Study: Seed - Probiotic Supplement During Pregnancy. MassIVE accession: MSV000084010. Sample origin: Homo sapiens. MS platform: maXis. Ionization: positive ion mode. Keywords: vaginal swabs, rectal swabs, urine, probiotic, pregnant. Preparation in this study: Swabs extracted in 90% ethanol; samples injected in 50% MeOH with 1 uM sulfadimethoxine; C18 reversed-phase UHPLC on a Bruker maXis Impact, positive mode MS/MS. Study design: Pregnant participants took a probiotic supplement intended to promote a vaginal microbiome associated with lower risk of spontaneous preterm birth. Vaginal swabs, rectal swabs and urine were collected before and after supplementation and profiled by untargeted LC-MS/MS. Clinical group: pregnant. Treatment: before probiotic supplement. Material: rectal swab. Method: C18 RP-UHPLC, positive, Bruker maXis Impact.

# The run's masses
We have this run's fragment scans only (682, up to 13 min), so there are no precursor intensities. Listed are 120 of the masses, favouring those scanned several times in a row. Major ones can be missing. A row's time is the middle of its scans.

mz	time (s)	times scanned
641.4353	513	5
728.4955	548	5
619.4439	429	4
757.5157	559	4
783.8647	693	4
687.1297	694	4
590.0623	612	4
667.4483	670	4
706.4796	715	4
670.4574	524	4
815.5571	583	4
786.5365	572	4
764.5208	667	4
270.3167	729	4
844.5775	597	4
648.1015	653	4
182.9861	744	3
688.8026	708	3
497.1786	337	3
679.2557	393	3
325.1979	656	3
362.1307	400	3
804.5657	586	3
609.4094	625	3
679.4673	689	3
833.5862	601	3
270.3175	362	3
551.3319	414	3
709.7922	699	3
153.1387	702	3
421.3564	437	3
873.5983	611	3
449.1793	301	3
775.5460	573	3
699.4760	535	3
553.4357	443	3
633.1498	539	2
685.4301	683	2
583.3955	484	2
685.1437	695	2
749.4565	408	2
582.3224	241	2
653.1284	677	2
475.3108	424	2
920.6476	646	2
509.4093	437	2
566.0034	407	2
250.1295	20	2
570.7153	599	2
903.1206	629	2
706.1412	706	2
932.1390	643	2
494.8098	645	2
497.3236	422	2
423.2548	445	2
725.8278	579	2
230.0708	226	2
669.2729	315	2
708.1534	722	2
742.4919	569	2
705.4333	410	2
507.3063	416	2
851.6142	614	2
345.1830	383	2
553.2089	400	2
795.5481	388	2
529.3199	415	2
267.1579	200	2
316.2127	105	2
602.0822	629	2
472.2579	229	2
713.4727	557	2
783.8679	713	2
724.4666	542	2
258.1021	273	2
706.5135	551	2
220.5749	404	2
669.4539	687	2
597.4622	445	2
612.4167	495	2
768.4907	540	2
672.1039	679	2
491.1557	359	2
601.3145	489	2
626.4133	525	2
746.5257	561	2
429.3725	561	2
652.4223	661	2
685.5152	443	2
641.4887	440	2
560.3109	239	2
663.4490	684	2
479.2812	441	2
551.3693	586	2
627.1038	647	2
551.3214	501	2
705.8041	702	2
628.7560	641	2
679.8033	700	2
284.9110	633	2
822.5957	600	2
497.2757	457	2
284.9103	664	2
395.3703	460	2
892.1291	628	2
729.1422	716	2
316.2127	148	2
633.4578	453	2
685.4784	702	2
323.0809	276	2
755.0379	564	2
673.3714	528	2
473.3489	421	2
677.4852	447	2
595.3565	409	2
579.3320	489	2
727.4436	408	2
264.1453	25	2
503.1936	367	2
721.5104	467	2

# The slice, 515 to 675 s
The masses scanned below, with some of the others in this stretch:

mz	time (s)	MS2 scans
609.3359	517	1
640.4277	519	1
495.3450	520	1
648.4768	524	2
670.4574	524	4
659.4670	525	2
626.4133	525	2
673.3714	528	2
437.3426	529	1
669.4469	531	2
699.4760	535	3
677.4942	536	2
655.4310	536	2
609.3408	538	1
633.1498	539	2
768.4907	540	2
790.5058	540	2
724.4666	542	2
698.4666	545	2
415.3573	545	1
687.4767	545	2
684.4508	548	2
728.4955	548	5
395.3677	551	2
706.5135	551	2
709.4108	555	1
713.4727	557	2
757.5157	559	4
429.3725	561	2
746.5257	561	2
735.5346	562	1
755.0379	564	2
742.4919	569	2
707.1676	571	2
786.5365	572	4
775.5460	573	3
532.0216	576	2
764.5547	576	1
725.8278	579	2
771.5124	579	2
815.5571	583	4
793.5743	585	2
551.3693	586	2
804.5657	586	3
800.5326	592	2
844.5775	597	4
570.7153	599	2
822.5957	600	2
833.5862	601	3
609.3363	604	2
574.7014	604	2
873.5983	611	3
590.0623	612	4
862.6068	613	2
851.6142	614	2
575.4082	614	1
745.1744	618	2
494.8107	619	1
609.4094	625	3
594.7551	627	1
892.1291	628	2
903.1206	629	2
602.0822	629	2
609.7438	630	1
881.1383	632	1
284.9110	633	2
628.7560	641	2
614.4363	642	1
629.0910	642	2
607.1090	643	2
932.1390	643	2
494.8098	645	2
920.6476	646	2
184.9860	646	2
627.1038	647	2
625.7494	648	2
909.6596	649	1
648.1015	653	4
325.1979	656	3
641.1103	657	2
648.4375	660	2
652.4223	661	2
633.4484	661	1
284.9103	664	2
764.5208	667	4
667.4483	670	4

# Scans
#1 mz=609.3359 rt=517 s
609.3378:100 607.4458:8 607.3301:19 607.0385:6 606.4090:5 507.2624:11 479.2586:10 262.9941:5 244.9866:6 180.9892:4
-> Reads as siloxane background ion. A better scan would help confirm this.

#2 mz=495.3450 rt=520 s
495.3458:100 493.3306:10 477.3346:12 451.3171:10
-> Tentative composition C30H48NaO4+.
Peak formulas, by exact mass: 495.3458 C30H48NaO4+ precursor | 477.3346 C30H46NaO3+ (H2O lost)

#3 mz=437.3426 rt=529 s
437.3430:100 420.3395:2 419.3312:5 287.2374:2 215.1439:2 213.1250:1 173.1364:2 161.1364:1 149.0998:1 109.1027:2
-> Tentative composition C30H45O2+.

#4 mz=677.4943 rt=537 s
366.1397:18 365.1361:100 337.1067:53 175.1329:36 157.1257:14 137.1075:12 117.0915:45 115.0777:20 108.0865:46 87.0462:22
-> Tentative composition C40H69O8+. Another ion of the same compound would help confirm this.

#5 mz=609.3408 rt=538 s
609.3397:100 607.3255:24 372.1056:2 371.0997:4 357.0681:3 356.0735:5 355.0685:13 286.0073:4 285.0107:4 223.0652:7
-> Reads as siloxane background ion.

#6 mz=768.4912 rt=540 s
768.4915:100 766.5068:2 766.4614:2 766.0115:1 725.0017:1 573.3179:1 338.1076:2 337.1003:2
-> Tentative composition C41H70NO12+.

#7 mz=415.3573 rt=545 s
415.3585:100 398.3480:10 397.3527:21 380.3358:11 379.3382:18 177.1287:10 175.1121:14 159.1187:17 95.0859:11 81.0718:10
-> Ion C28H47O2+, likely [M+H]+ of C28H46O2; structure open. Likely class: Steroids and steroid derivatives.
Candidates for C28H46O2 [M+H]+, with the chance of each: 0.07 CC(C)=C(C)CCC(C)C1C(O)CC2C3CC=C4CC(O)CCC4(C)C3CCC21C | 0.06 CC(C)C(C)C(O)CC(C)C1CCC2C3=CC=C4CC(O)CCC4(C)C3CCC21C | 0.06 C=C(CCC(C)C1CCC2C3=C(CCC21C)C1(C)CCC(O)CC1C(O)C3)C(C)C | 0.03 C=C(C)C(C)(O)CCC(C)C1CCC2C3CC=C4CC(O)CCC4(C)C3CCC12C | 0.78 other
Peak formulas, by exact mass: 415.3585 C28H47O2+ precursor | 379.3382 C28H43+ (2 H2O lost) | 177.1287 C12H17O+ | 175.1121 C12H15O+ | 159.1187 C12H15+ | 95.0859 C7H11+ | 81.0718 C6H9+

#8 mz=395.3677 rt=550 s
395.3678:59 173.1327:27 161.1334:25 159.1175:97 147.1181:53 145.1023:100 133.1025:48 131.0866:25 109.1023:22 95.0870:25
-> Tentative composition C29H47+. Likely class: Steroids and steroid derivatives.
Candidates, with the chance of each: 0.19 Ikshusterol, CCC(CCC(C)C1CCC2C3C(O)C=C4CC(O)CCC4(C)C3CCC12C)C(C)C as [M+H-2H2O]+ | 0.04 Stigmast-4-ene-3,6-diol, CCC(CCC(C)C1CCC2C3CC(O)C4=CC(O)CCC4(C)C3CCC12C)C(C)C as [M+H-2H2O]+ | 0.04 CCC(CCC(C)C1CCC2C3C=CC4=CC=CCC4(C)C3CCC12C)C(C)C as [M+H]+ | 0.73 other
Peak formulas, by exact mass: 395.3678 C29H47+ precursor | 173.1327 C13H17+ | 161.1334 C12H17+ | 159.1175 C12H15+ | 147.1181 C11H15+ | 145.1023 C11H13+ | 133.1025 C10H13+ | 131.0866 C10H11+ | 109.1023 C8H13+ | 95.0870 C7H11+

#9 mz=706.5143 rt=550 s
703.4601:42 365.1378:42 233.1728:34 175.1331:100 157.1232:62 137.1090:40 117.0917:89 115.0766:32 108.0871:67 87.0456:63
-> Fragments with one fitting formula: 137.1090 C8H13N2+, 87.0456 C4H7O2+.

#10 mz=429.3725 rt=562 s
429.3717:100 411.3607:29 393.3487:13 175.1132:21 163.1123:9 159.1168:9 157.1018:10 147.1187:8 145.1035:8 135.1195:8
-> Tentatively CCC(CCC(C)C1CCC2C3C(=O)C=C4CC(O)CCC4(C)C3CCC12C)C(C)C or a related isomer (C29H48O2, [M+H]+).
Candidates for C29H48O2 [M+H]+, with the chance of each: 0.24 CCC(CCC(C)C1CCC2C3C(=O)C=C4CC(O)CCC4(C)C3CCC12C)C(C)C | 0.10 6alpha-hydroxystigmast-4-en-3-one, CCC(CCC(C)C1CCC2C3CC(O)C4=CC(=O)CCC4(C)C3CCC12C)C(C)C | 0.05 CCC(CCC(C)C1CCC2C3C(C=O)=C4CC(O)CCC4(C)C3CCC12C)C(C)C | 0.61 other
Peak formulas, by exact mass: 429.3717 C29H49O2+ precursor | 411.3607 C29H47O+ (H2O lost) | 393.3487 C29H45+ (2 H2O lost) | 175.1132 C12H15O+ | 163.1123 C11H15O+ | 159.1168 C12H15+ | 157.1018 C12H13+ | 147.1187 C11H15+

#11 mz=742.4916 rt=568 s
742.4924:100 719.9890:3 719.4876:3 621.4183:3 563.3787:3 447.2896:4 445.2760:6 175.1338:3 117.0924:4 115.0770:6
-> Candidate ion formulas, none certain: C43H68NO9+, score 0.17.

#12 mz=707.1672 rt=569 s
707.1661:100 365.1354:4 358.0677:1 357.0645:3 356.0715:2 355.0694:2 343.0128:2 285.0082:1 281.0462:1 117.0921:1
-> Reads as siloxane background ion. A better scan would help confirm this.

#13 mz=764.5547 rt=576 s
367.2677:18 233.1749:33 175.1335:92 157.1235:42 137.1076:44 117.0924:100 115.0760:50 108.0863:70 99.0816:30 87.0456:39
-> Tentative composition C44H79NO7P+. A better scan would help confirm this.
Peak formulas, by exact mass: 233.1749 C12H25O4+ | 175.1335 C9H19O3+ | 157.1235 C9H17O2+ | 117.0924 C6H13O2+ | 115.0760 C6H11O2+ | 99.0816 C6H11O+ | 87.0456 C4H7O2+

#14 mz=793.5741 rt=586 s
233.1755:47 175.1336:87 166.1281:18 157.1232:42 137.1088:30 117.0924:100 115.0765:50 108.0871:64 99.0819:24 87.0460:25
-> Fragments with one fitting formula: 137.1088 C8H13N2+, 87.0460 C4H7O2+.

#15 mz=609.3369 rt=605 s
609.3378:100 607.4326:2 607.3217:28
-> Tentative composition C34H50NaO8+. A better scan would help confirm this.

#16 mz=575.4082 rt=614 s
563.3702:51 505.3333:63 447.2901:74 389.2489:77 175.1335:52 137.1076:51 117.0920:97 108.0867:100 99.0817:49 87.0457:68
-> Fragments with one fitting formula: 87.0457 C4H7O2+.

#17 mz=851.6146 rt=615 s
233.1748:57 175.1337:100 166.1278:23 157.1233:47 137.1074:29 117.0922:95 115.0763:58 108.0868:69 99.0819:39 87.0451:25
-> Fragments with one fitting formula: 87.0451 C4H7O2+.

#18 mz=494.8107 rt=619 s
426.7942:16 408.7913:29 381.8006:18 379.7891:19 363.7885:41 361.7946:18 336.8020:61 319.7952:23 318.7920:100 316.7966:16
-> Reads as inorganic or metal-containing ion.

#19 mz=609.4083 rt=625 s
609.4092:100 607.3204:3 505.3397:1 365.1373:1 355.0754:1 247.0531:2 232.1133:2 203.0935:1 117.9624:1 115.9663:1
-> Reads as siloxane background ion. A better scan would help confirm this.

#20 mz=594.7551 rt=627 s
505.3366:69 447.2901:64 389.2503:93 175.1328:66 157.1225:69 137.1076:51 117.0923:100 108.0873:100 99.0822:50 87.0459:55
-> Fragments with one fitting formula: 99.0822 C6H11O+, 87.0459 C4H7O2+.

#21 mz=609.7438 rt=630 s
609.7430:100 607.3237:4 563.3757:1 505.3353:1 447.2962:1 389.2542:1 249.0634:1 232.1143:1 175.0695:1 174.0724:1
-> Reads as siloxane background ion. A better scan would help confirm this.

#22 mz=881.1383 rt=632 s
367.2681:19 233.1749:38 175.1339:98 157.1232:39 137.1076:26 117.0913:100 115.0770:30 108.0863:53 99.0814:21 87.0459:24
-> Fragments with one fitting formula: 87.0459 C4H7O2+.

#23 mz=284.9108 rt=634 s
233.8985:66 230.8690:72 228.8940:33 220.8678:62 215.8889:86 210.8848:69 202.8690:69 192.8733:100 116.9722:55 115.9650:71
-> Reads as inorganic or metal-containing ion.

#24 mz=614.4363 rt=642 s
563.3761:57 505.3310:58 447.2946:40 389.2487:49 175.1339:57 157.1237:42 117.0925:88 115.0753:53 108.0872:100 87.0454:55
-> Fragments with one fitting formula: 87.0454 C4H7O2+.

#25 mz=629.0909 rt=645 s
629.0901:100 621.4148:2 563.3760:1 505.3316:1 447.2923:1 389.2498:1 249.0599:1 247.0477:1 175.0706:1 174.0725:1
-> Reads as siloxane background ion. A better scan would help confirm this.

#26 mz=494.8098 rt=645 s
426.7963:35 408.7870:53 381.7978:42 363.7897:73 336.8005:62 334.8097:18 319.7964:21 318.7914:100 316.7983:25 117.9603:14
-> Reads as inorganic or metal-containing ion.

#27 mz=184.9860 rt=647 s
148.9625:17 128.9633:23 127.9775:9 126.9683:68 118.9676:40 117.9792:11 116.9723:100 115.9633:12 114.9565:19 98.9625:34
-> Reads as inorganic or metal-containing ion.

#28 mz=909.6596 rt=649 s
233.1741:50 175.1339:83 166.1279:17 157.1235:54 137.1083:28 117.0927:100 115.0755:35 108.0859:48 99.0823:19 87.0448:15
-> Fragments with one fitting formula: 137.1083 C8H13N2+, 99.0823 C6H11O+, 87.0448 C4H7O2+.

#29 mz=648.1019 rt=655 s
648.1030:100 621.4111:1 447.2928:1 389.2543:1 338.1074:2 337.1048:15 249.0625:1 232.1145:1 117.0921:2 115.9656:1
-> Candidate ion formulas, none certain: C31H22NO15+, score 0.23.

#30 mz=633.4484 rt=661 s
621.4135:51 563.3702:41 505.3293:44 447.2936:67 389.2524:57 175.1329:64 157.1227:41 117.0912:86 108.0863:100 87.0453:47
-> Fragments with one fitting formula: 87.0453 C4H7O2+.

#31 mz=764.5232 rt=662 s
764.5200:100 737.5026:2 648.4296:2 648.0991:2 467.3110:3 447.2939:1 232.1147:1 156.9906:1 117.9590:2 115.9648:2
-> Tentative composition C43H75NO8P+.
Peak formulas, by exact mass: 764.5200 C43H75NO8P+ precursor | 232.1147 C17H14N+ | 156.9906 C2H6O6P+

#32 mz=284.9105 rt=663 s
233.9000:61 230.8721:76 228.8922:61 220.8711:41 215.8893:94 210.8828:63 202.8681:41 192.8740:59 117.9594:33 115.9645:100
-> Reads as inorganic or metal-containing ion.

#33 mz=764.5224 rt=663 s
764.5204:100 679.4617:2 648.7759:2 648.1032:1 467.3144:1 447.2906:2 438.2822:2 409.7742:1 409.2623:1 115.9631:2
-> Tentative composition C43H75NO8P+. A better scan would help confirm this.

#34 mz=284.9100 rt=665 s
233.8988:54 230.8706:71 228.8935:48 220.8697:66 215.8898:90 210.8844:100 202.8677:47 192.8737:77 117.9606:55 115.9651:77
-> Reads as inorganic or metal-containing ion.

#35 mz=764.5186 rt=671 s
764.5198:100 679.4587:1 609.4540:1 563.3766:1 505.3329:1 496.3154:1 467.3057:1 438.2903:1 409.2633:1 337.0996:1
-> Tentative composition C43H75NO8P+.
Peak formulas, by exact mass: 764.5198 C43H75NO8P+ precursor | 563.3766 C29H56O8P+ | 505.3329 C26H50O7P+ | 496.3154 C27H47NO5P+

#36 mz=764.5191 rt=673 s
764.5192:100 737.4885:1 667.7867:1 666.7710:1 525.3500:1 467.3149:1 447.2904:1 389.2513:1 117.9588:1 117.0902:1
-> Tentative composition C43H75NO8P+. A better scan would help confirm this.

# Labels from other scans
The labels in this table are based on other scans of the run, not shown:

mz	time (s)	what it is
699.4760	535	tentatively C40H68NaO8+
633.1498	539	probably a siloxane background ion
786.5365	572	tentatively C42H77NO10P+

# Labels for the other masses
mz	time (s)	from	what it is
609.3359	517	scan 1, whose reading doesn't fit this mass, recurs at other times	unknown (perhaps background, or a peak's tail)
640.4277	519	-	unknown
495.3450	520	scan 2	tentatively C30H48NaO4+
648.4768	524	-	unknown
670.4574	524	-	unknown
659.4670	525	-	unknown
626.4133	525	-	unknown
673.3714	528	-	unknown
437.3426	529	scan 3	tentatively C30H45O2+
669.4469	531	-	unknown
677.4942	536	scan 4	tentatively C40H69O8+
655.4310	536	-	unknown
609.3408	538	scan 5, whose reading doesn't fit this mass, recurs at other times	unknown (perhaps background, or a peak's tail)
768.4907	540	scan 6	tentatively C41H70NO12+, in a PEG-type series, so probably a contaminant
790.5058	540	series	probably a PEG-type polymer or detergent, in a series with steps of C2H4O
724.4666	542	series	probably a PEG-type polymer or detergent, in a series with steps of C2H4O
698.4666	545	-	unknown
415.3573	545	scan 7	probably C28H46O2 [M+H]+
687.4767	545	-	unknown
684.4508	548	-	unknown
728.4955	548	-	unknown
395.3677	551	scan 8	tentatively C29H47+
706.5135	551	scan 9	unknown
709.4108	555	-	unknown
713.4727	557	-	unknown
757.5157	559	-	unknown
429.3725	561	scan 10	tentatively CCC(CCC(C)C1CCC2C3C(=O)C=C4CC(O)CCC4(C)C3CCC12C)C(C)C or an isomer, C29H48O2 [M+H]+
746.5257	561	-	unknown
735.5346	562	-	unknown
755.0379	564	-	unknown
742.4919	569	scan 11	unknown
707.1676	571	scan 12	probably a siloxane background ion
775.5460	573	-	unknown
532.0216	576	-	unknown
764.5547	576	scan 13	tentatively C44H79NO7P+
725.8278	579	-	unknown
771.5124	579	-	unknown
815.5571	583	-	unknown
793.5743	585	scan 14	unknown
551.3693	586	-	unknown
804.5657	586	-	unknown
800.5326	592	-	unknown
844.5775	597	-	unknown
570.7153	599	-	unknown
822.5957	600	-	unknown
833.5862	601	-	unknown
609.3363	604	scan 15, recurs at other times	tentatively C34H50NaO8+ (perhaps background, or a peak's tail)
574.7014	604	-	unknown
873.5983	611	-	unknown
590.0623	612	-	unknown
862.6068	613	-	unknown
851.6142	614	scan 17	unknown
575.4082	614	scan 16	unknown
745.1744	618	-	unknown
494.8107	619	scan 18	probably an inorganic or metal-containing ion
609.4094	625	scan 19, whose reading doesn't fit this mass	unknown
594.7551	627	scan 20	unknown
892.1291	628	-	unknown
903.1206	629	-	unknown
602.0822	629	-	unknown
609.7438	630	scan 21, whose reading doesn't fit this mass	unknown
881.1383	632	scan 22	unknown
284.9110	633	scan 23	probably an inorganic or metal-containing ion
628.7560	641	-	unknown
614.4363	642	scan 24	unknown
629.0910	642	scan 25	probably a siloxane background ion
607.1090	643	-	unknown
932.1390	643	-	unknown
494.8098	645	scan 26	probably an inorganic or metal-containing ion
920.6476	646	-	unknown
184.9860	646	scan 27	probably an inorganic or metal-containing ion
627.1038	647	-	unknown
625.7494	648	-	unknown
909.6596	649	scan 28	unknown
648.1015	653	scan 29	unknown
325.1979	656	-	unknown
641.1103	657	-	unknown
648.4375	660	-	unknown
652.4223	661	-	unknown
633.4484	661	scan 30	unknown
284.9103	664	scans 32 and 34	probably an inorganic or metal-containing ion
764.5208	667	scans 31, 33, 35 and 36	tentatively C43H75NO8P+
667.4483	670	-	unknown